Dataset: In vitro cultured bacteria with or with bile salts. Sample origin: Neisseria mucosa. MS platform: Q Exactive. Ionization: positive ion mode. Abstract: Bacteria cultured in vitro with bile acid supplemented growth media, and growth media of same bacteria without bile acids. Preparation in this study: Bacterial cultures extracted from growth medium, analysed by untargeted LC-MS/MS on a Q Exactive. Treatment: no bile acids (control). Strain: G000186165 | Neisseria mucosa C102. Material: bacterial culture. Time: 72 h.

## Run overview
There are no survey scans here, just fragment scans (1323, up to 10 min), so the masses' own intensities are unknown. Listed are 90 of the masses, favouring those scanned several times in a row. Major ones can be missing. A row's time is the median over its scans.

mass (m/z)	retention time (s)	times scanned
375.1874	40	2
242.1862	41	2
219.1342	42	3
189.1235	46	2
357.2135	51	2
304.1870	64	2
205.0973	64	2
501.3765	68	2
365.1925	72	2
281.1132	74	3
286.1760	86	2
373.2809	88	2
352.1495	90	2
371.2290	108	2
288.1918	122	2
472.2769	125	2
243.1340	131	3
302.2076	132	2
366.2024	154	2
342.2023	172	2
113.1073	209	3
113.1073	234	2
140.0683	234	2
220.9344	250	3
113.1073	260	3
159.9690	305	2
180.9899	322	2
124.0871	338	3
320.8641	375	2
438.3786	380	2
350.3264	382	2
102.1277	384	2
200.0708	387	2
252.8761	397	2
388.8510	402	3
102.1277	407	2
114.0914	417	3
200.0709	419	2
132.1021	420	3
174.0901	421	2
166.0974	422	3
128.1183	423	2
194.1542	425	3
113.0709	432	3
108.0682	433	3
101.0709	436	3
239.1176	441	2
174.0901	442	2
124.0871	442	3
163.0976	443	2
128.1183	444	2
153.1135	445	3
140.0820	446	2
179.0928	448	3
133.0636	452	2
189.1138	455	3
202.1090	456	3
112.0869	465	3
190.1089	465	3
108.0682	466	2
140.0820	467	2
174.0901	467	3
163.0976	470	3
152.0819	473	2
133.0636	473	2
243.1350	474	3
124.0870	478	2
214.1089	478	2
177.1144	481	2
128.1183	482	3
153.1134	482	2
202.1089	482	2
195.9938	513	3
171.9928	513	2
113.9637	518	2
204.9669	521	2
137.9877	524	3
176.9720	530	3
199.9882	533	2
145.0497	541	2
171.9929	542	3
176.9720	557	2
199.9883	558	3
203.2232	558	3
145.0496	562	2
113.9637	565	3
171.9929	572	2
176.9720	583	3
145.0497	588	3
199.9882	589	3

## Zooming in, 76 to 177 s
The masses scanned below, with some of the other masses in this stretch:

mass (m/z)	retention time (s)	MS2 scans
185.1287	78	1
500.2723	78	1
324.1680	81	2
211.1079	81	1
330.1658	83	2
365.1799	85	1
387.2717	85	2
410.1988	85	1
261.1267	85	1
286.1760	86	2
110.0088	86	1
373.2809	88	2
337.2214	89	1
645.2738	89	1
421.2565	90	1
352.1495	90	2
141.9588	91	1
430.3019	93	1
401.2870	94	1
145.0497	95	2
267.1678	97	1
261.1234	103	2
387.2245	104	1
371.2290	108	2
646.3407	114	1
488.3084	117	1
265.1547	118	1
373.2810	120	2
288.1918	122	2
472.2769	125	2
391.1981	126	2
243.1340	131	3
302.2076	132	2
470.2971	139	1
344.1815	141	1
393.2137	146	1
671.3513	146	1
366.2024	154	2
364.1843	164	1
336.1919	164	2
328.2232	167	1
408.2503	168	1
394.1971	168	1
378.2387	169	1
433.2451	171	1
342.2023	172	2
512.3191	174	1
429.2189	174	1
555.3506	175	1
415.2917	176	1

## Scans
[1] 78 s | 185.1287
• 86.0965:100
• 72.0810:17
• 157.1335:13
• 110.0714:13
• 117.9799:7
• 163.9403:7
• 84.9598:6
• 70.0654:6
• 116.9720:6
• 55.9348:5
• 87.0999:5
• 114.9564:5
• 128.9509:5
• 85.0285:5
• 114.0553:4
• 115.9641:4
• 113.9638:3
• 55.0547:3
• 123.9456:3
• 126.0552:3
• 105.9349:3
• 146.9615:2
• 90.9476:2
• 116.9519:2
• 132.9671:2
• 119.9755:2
Ion C9H17N2O2+, likely [M+H]+ of C9H16N2O2; structure open. Class: Carboxylic acids and derivatives.
Peak assignments: 70.0654 = C4H8N+ | 72.0810 = C4H10N+ | 85.0285 = C4H5O2+ | 86.0965 = C5H12N+ (C4H5NO2 lost) | 114.0553 = C5H8NO2+ (C4H9N lost) | 157.1335 = C8H17N2O+ (CO lost)

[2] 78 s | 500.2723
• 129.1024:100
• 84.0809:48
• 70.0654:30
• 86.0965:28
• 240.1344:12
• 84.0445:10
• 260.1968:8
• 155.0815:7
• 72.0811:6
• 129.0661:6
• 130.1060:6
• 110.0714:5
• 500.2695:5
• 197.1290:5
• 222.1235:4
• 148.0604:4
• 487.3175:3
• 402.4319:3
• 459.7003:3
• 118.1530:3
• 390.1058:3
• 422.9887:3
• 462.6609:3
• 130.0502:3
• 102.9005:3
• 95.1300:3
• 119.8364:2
Ion formula probably C22H38N5O8+.
Peak assignments: 70.0654 = C4H8N+ | 72.0811 = C4H10N+ | 84.0445 = C4H6NO+ | 84.0809 = C5H10N+ | 86.0965 = C5H12N+ | 110.0714 = C5H8N3+ | 129.0661 = C5H9N2O2+ | 129.1024 = C6H13N2O+ | 148.0604 = C5H10NO4+ | 155.0815 = C7H11N2O2+ | 197.1290 = C10H17N2O2+ | 222.1235 = C11H16N3O2+ | 240.1344 = C11H18N3O3+ | 260.1968 = C12H26N3O3+ | 500.2695 = C22H38N5O8+ precursor

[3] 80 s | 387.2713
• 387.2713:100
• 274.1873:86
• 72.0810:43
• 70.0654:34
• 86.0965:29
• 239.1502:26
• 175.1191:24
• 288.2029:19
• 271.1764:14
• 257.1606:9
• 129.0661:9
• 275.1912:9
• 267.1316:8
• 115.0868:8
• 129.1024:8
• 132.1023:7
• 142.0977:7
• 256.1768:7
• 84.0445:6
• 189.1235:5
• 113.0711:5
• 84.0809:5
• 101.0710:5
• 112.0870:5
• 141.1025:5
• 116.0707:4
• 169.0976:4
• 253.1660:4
Ion C17H35N6O4+, likely [M+H]+ of C17H34N6O4; structure open. Class: Polypeptides.
Peak assignments: 70.0654 = C4H8N+ | 72.0810 = C4H10N+ | 84.0445 = C4H6NO+ | 84.0809 = C5H10N+ | 86.0965 = C5H12N+ | 101.0710 = C4H9N2O+ | 112.0870 = C5H10N3+ | 113.0711 = C5H9N2O+ | 115.0868 = C5H11N2O+ | 116.0707 = C5H10NO2+ | 129.0661 = C5H9N2O2+ | 129.1024 = C6H13N2O+ | 132.1023 = C6H14NO2+ | 141.1025 = C7H13N2O+ | 142.0977 = C6H12N3O+ | 169.0976 = C8H13N2O2+ | 175.1191 = C6H15N4O2+ | 189.1235 = C8H17N2O3+ | 239.1502 = C11H19N4O2+ | 253.1660 = C12H21N4O2+ | 256.1768 = C11H22N5O2+ | 257.1606 = C11H21N4O3+ | 271.1764 = C12H23N4O3+ | 274.1873 = C11H24N5O3+ | 288.2029 = C12H26N5O3+ (C5H9NO lost) | 387.2713 = C17H35N6O4+ precursor
Candidates for C17H34N6O4 [M+H]+, with the chance of each: 0.10 Val-Arg-Ile, CCC(C)C(NC(=O)C(CCCN=C(N)N)NC(=O)C(N)C(C)C)C(=O)O | 0.09 Val-Arg-Leu, CC(C)CC(NC(=O)C(CCCN=C(N)N)NC(=O)C(N)C(C)C)C(=O)O | 0.81 not listed

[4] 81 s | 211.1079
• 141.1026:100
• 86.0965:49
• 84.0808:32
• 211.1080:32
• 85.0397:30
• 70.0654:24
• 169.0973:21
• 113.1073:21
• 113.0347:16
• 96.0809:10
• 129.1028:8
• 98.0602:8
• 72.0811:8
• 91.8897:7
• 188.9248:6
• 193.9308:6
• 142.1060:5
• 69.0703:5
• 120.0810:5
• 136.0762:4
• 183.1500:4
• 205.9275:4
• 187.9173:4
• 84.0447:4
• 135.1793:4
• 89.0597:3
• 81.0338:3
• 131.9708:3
Ion formula probably C10H15N2O3+.
Peak assignments: 69.0703 = C5H9+ | 70.0654 = C4H8N+ | 72.0811 = C4H10N+ | 84.0808 = C5H10N+ | 85.0397 = C3H5N2O+ | 86.0965 = C5H12N+ | 96.0809 = C6H10N+ | 98.0602 = C5H8NO+ | 113.0347 = C4H5N2O2+ (C6H10O lost) | 113.1073 = C6H13N2+ (C4H2O3 lost) | 120.0810 = C8H10N+ (C2H5NO3 lost) | 129.1028 = C6H13N2O+ (C4H2O2 lost) | 136.0762 = C8H10NO+ (C2H5NO2 lost) | 141.1026 = C7H13N2O+ (C3H2O2 lost) | 169.0973 = C8H13N2O2+ (C2H2O lost) | 211.1080 = C10H15N2O3+ precursor

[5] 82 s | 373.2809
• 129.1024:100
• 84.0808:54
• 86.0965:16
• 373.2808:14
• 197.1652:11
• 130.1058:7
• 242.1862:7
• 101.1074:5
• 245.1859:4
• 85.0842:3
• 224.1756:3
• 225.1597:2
[M+H]+ of C18H36N4O4; a weak lead is Leu-Lys-Leu, CC(C)CC(N)C(=O)NC(CCCCN)C(=O)NC(CC(C)C)C(=O)O or something close to it.
Peak assignments: 84.0808 = C5H10N+ | 86.0965 = C5H12N+ | 101.1074 = C5H13N2+ | 129.1024 = C6H13N2O+ | 197.1652 = C11H21N2O+ | 242.1862 = C12H24N3O2+ | 373.2808 = C18H37N4O4+ precursor

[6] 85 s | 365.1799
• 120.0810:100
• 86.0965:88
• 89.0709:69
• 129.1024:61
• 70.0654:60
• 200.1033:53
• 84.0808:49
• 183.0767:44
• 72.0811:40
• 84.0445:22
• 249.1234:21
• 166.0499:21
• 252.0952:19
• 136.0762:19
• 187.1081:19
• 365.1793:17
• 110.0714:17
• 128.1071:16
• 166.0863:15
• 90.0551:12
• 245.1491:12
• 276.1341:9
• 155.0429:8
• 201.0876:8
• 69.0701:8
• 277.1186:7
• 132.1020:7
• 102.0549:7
Ion C17H25N4O5+, likely [M+H]+ of C17H24N4O5; structure open.
Peak assignments: 69.0701 = C5H9+ | 70.0654 = C4H8N+ | 72.0811 = C4H10N+ | 84.0445 = C4H6NO+ | 84.0808 = C5H10N+ | 86.0965 = C5H12N+ | 89.0709 = C3H9N2O+ | 90.0551 = C3H8NO2+ | 102.0549 = C4H8NO2+ | 110.0714 = C5H8N3+ | 120.0810 = C8H10N+ | 128.1071 = C7H14NO+ | 129.1024 = C6H13N2O+ | 132.1020 = C6H14NO2+ | 136.0762 = C8H10NO+ | 166.0499 = C8H8NO3+ | 166.0863 = C9H12NO2+ | 183.0767 = C8H11N2O3+ | 187.1081 = C8H15N2O3+ | 200.1033 = C8H14N3O3+ | 201.0876 = C8H13N2O4+ | 245.1491 = C11H21N2O4+ | 249.1234 = C13H17N2O3+ | 276.1341 = C14H18N3O3+ (C3H7NO2 lost) | 277.1186 = C14H17N2O4+ (C3H8N2O lost) | 365.1793 = C17H25N4O5+ precursor
Candidates for C17H24N4O5 [M+H]+, with the chance of each: 0.49 Ala-Gln-Phe, CC(N)C(=O)NC(CCC(N)=O)C(=O)NC(Cc1ccccc1)C(=O)O | 0.51 not listed

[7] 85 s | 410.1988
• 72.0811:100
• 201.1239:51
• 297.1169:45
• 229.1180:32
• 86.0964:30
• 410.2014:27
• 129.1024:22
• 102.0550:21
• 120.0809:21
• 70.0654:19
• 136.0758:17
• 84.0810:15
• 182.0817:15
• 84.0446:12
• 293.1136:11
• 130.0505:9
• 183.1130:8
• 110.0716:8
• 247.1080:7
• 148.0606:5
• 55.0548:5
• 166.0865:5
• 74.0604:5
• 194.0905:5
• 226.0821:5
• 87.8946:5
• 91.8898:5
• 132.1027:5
By mass alone: 148.0606 C5H10NO4+, 136.0758 C8H10NO+, 130.0505 C5H8NO3+, 129.1024 C6H13N2O+, 120.0809 C8H10N+, 110.0716 C5H8N3+, 102.0550 C4H8NO2+, 86.0964 C5H12N+, 84.0810 C5H10N+, 84.0446 C4H6NO+, 74.0604 C3H8NO+, 72.0811 C4H10N+, 70.0654 C4H8N+, 55.0548 C4H7+. No confident formula. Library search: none.

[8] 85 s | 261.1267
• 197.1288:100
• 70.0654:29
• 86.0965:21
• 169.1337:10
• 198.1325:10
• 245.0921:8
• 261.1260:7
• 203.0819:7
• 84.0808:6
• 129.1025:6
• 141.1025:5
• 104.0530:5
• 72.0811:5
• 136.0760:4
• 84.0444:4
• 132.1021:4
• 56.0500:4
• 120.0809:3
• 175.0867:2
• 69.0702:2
Ion C11H21N2O3S+, likely [M+H]+ of C11H20N2O3S; structure open. Class: Carboxylic acids and derivatives.
Peak assignments: 70.0654 = C4H8N+ | 72.0811 = C4H10N+ | 84.0808 = C5H10N+ | 86.0965 = C5H12N+ | 104.0530 = C4H10NS+ | 129.1025 = C6H13N2O+ | 136.0760 = C8H10NO+ | 141.1025 = C7H13N2O+ | 169.1337 = C9H17N2O+ (C2H4O2S lost) | 197.1288 = C10H17N2O2+ (CH4OS lost) | 261.1260 = C11H21N2O3S+ precursor

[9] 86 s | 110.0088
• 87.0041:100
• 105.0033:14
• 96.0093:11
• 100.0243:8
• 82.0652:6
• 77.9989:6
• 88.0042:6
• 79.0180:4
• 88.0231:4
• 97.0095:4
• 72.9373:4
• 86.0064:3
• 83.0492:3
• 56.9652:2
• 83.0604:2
Likely magnesium adduct ion: MgC3H4NO2+.

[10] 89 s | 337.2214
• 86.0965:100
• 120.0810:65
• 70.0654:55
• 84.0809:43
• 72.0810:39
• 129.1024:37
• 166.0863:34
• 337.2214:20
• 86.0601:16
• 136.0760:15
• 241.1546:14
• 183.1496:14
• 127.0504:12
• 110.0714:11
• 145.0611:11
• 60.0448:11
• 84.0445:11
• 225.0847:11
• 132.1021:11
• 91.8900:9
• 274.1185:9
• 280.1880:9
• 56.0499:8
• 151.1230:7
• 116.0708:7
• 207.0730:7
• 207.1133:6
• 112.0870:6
By mass alone: 151.1230 C9H15N2+, 145.0611 C5H9N2O3+, 136.0760 C8H10NO+, 132.1021 C6H14NO2+, 129.1024 C6H13N2O+, 127.0504 C5H7N2O2+, 120.0810 C8H10N+, 116.0708 C5H10NO2+, 112.0870 C5H10N3+, 110.0714 C5H8N3+, 86.0965 C5H12N+, 86.0601 C4H8NO+, 84.0809 C5H10N+, 84.0445 C4H6NO+, 72.0810 C4H10N+, 70.0654 C4H8N+, 60.0448 C2H6NO+, 56.0499 C3H6N+. No confident formula. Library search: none.

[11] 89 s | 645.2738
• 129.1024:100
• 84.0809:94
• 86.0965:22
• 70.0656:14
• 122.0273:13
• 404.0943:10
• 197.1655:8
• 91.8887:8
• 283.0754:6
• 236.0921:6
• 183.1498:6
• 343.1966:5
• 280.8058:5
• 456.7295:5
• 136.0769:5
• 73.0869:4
Ion formula probably C27H45N6O8S2+.
Peak assignments: 70.0656 = C4H8N+ | 84.0809 = C5H10N+ | 86.0965 = C5H12N+ | 122.0273 = C3H8NO2S+ | 129.1024 = C6H13N2O+ | 183.1498 = C10H19N2O+ | 197.1655 = C11H21N2O+ | 236.0921 = C12H14NO4+ | 404.0943 = C15H22N3O6S2+
Candidates for C27H44N6O8S2 [M+H]+, with the chance of each: 0.07 CCC(C)C(NC(=O)C(N)CCCCN)C(=O)NC(Cc1ccc(O)cc1)C(=O)NC(CSSCC(N)C(=O)O)C(=O)O (in silico) | 0.04 CC(C)CC(NC(=O)C(N)CCCCN)C(=O)NC(Cc1ccc(O)cc1)C(=O)NC(CSSCC(N)C(=O)O)C(=O)O (in silico) | 0.89 not listed

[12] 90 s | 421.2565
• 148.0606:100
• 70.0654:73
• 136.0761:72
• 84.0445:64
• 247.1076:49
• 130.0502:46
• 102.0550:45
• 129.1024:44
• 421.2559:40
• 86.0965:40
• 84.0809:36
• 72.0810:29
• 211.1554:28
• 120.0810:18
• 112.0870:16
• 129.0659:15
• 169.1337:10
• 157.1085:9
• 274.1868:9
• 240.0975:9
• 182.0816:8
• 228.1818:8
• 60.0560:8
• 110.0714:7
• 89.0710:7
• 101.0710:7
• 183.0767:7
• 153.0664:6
Ion C20H33N6O4+, likely [M+H]+ of C20H32N6O4; structure open.
Peak assignments: 70.0654 = C4H8N+ | 72.0810 = C4H10N+ | 84.0445 = C4H6NO+ | 84.0809 = C5H10N+ | 86.0965 = C5H12N+ | 89.0710 = C3H9N2O+ | 101.0710 = C4H9N2O+ | 102.0550 = C4H8NO2+ | 110.0714 = C5H8N3+ | 112.0870 = C5H10N3+ | 120.0810 = C8H10N+ | 129.0659 = C5H9N2O2+ | 129.1024 = C6H13N2O+ | 130.0502 = C5H8NO3+ | 136.0761 = C8H10NO+ | 148.0606 = C5H10NO4+ | 153.0664 = C7H9N2O2+ | 157.1085 = C6H13N4O+ | 169.1337 = C9H17N2O+ | 182.0816 = C9H12NO3+ | 183.0767 = C8H11N2O3+ | 211.1554 = C10H19N4O+ | 228.1818 = C10H22N5O+ | 240.0975 = C10H14N3O4+ | 247.1076 = C13H15N2O3+ | 274.1868 = C11H24N5O3+ | 421.2559 = C20H33N6O4+ precursor
Candidates for C20H32N6O4 [M+H]+, with the chance of each: 0.42 Arg-Val-Phe, CC(C)C(NC(=O)C(N)CCCN=C(N)N)C(=O)NC(Cc1ccccc1)C(=O)O | 0.58 not listed

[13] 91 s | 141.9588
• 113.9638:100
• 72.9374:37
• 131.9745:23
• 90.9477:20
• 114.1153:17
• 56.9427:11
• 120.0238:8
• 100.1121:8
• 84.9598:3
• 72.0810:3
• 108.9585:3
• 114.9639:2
Likely inorganic or metal-containing ion.

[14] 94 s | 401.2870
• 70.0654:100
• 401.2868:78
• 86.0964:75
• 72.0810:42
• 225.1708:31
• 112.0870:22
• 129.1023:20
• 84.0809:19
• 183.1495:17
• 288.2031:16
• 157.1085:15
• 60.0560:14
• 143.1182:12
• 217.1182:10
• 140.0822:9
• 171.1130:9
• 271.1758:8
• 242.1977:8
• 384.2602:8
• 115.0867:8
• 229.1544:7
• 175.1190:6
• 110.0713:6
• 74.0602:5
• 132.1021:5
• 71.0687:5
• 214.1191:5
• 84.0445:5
[M+H]+ of C18H36N6O4; a weak lead is Arg-Ile-Leu, CCC(C)C(NC(=O)C(N)CCCN=C(N)N)C(=O)NC(CC(C)C)C(=O)O or something close to it.
Peak assignments: 70.0654 = C4H8N+ | 72.0810 = C4H10N+ | 74.0602 = C3H8NO+ | 84.0445 = C4H6NO+ | 84.0809 = C5H10N+ | 86.0964 = C5H12N+ | 110.0713 = C5H8N3+ | 112.0870 = C5H10N3+ | 115.0867 = C5H11N2O+ | 129.1023 = C6H13N2O+ | 132.1021 = C6H14NO2+ | 140.0822 = C6H10N3O+ | 143.1182 = C7H15N2O+ | 157.1085 = C6H13N4O+ | 171.1130 = C8H15N2O2+ | 175.1190 = C6H15N4O2+ | 183.1495 = C10H19N2O+ | 214.1191 = C9H16N3O3+ | 217.1182 = C9H17N2O4+ | 225.1708 = C11H21N4O+ | 229.1544 = C11H21N2O3+ | 242.1977 = C11H24N5O+ | 271.1758 = C12H23N4O3+ | 288.2031 = C12H26N5O3+ | 384.2602 = C18H34N5O4+ (NH3 lost) | 401.2868 = C18H37N6O4+ precursor

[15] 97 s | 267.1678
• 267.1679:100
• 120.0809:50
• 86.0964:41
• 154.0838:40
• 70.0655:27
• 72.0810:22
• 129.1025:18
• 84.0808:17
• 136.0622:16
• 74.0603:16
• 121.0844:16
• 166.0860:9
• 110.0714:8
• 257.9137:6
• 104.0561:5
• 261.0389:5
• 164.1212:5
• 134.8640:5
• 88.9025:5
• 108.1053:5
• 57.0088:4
Ion C12H24N2NaO3+, likely [M+Na]+ of C12H24N2O3; structure open. Class: Carboxylic acids and derivatives.
Peak assignments: 70.0655 = C4H8N+ | 72.0810 = C4H10N+ | 74.0603 = C3H8NO+ | 84.0808 = C5H10N+ | 86.0964 = C5H12N+ | 120.0809 = C8H10N+ | 129.1025 = C6H13N2O+ | 154.0838 = C6H13NNaO2+ | 166.0860 = C9H12NO2+ | 267.1679 = C12H24N2NaO3+ precursor
Candidates for C12H24N2O3 [M+Na]+, with the chance of each: 0.06 Isoleucylisoleucine, CCC(C)C(N)C(=O)NC(C(=O)O)C(C)CC | 0.04 H-Ile-Leu-OH, CCC(C)C(N)C(=O)NC(CC(C)C)C(=O)O | 0.04 Leucylleucine, CC(C)CC(N)C(=O)NC(CC(C)C)C(=O)O | 0.86 not listed

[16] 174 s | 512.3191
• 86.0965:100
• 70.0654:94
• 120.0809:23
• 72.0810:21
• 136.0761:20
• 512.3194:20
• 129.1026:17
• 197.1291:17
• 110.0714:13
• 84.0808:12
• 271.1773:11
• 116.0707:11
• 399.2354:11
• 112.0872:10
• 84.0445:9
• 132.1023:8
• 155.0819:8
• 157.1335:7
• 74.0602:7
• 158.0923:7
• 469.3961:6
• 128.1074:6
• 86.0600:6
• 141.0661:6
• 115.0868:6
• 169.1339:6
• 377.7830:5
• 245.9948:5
By mass alone: 169.1339 C9H17N2O+, 158.0923 C6H12N3O2+, 157.1335 C8H17N2O+, 155.0819 C7H11N2O2+, 141.0661 C6H9N2O2+, 136.0761 C8H10NO+, 132.1023 C6H14NO2+, 129.1026 C6H13N2O+, 128.1074 C7H14NO+, 120.0809 C8H10N+, 116.0707 C5H10NO2+, 115.0868 C5H11N2O+, 112.0872 C5H10N3+, 110.0714 C5H8N3+, 86.0965 C5H12N+, 86.0600 C4H8NO+, 84.0808 C5H10N+, 84.0445 C4H6NO+, 74.0602 C3H8NO+, 72.0810 C4H10N+, 70.0654 C4H8N+. No confident formula. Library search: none.

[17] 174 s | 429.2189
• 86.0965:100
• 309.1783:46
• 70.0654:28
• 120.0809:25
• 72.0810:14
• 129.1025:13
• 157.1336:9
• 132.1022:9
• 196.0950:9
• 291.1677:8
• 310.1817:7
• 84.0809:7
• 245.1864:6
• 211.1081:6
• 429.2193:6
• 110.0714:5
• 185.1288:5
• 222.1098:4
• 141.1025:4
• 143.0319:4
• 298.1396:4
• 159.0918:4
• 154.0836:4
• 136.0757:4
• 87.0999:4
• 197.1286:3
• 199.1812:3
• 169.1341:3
By mass alone: 157.1336 C8H17N2O+, 132.1022 C6H14NO2+, 129.1025 C6H13N2O+, 120.0809 C8H10N+, 110.0714 C5H8N3+, 86.0965 C5H12N+, 84.0809 C5H10N+, 72.0810 C4H10N+, 70.0654 C4H8N+. No confident formula. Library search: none.

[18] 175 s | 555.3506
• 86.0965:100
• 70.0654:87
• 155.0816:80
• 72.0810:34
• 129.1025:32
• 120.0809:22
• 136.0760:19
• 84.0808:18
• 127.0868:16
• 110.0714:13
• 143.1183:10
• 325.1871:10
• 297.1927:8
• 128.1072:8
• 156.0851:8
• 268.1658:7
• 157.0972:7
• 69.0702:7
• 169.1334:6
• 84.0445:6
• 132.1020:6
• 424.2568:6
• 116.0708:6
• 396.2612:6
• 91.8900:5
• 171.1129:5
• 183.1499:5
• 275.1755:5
Ion C26H47N6O7+, likely [M+H]+ of C26H46N6O7; structure open.
Peak assignments: 69.0702 = C5H9+ | 70.0654 = C4H8N+ | 72.0810 = C4H10N+ | 84.0445 = C4H6NO+ | 84.0808 = C5H10N+ | 86.0965 = C5H12N+ | 110.0714 = C5H8N3+ | 116.0708 = C5H10NO2+ | 120.0809 = C8H10N+ | 127.0868 = C6H11N2O+ | 128.1072 = C7H14NO+ | 129.1025 = C6H13N2O+ | 132.1020 = C6H14NO2+ | 136.0760 = C8H10NO+ | 143.1183 = C7H15N2O+ | 155.0816 = C7H11N2O2+ | 157.0972 = C7H13N2O2+ | 169.1334 = C9H17N2O+ | 171.1129 = C8H15N2O2+ | 183.1499 = C10H19N2O+ | 268.1658 = C13H22N3O3+ | 275.1755 = C16H23N2O2+ | 297.1927 = C14H25N4O3+ | 325.1871 = C15H25N4O4+ | 396.2612 = C19H34N5O4+ | 424.2568 = C20H34N5O5+

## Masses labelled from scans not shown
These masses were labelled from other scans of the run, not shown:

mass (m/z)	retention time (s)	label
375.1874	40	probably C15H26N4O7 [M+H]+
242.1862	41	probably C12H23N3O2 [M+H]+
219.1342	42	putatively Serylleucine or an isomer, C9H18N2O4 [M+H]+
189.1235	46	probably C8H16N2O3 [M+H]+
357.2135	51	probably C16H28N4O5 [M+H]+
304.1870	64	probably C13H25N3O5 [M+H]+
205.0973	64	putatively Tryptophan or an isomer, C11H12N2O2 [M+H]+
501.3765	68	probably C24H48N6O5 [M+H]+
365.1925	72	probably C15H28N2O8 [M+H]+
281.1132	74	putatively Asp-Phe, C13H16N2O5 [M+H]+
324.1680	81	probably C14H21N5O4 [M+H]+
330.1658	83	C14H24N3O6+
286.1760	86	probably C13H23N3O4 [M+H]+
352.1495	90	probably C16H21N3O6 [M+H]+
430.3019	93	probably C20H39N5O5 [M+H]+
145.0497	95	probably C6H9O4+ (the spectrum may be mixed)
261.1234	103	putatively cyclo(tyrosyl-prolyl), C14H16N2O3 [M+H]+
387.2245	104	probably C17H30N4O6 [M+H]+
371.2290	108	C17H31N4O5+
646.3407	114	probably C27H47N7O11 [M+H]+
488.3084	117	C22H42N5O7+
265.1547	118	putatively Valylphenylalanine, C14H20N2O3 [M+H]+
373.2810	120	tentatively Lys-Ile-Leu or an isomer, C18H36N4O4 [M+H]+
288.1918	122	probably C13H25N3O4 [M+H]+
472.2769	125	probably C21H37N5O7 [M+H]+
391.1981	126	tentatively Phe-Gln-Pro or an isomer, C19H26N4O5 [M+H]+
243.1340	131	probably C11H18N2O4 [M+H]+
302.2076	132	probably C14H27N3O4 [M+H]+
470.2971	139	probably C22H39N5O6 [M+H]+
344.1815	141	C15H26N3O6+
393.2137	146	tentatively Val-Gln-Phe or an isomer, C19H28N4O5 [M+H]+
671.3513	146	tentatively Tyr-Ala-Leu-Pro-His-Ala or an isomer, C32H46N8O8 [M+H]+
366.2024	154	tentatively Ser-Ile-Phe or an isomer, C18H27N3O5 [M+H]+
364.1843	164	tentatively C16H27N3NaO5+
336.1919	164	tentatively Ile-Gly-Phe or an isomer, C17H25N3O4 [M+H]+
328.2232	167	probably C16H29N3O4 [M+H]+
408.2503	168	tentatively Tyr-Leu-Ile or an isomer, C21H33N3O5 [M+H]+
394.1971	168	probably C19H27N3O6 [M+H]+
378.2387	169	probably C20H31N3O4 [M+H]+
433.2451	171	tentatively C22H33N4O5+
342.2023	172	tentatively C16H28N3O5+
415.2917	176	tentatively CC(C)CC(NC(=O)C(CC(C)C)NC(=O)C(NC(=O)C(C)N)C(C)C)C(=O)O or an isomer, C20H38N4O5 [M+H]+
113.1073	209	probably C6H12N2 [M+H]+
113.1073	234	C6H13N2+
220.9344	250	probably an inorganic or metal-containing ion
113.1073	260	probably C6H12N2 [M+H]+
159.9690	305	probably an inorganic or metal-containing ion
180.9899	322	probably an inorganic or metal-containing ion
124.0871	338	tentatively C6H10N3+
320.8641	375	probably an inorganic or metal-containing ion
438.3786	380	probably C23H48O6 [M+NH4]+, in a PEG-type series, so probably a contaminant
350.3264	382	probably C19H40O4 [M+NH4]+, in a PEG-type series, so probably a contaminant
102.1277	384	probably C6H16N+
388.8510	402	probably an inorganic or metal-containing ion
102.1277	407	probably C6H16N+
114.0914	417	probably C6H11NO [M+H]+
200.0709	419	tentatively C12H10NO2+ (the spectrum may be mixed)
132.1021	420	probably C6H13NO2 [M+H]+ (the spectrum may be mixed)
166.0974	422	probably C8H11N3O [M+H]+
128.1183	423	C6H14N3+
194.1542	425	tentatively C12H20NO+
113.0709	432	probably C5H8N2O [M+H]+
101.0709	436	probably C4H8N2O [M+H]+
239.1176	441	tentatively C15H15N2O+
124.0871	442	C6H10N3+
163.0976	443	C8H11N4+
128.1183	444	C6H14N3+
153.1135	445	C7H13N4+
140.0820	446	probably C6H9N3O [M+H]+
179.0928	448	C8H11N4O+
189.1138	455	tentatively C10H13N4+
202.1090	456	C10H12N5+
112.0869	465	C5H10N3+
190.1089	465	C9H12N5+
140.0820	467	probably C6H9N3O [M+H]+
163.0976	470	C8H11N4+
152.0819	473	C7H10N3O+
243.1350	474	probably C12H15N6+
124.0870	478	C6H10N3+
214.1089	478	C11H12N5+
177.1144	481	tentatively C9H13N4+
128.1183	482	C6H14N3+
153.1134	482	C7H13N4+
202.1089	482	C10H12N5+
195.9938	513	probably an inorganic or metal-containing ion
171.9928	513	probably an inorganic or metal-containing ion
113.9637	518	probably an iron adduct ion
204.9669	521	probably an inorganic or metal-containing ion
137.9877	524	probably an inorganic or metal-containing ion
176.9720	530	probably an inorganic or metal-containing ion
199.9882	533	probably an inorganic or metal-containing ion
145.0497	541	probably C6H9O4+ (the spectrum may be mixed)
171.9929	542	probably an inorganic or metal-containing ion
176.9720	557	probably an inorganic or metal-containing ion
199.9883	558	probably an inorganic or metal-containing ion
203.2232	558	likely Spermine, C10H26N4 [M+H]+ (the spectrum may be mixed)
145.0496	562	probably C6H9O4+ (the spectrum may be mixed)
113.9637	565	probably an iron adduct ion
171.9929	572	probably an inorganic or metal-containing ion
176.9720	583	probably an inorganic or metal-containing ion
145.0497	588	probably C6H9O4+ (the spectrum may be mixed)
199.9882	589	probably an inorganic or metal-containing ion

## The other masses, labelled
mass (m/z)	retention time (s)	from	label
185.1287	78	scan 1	probably C9H16N2O2 [M+H]+
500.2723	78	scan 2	tentatively C22H38N5O8+
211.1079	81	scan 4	tentatively C10H15N2O3+
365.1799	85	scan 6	probably C17H24N4O5 [M+H]+
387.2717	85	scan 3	probably C17H34N6O4 [M+H]+
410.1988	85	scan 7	unknown
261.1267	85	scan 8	probably C11H20N2O3S [M+H]+
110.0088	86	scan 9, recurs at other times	probably a magnesium adduct ion (perhaps background, or a peak's tail)
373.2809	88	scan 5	tentatively Leu-Lys-Leu or an isomer, C18H36N4O4 [M+H]+
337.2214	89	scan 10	unknown
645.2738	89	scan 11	tentatively C27H45N6O8S2+
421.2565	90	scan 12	probably C20H32N6O4 [M+H]+
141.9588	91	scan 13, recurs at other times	probably an inorganic or metal-containing ion (perhaps background, or a peak's tail)
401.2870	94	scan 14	tentatively Arg-Ile-Leu or an isomer, C18H36N6O4 [M+H]+
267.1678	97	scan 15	probably C12H24N2O3 [M+Na]+
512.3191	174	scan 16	unknown
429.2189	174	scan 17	unknown
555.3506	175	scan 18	probably C26H46N6O7 [M+H]+
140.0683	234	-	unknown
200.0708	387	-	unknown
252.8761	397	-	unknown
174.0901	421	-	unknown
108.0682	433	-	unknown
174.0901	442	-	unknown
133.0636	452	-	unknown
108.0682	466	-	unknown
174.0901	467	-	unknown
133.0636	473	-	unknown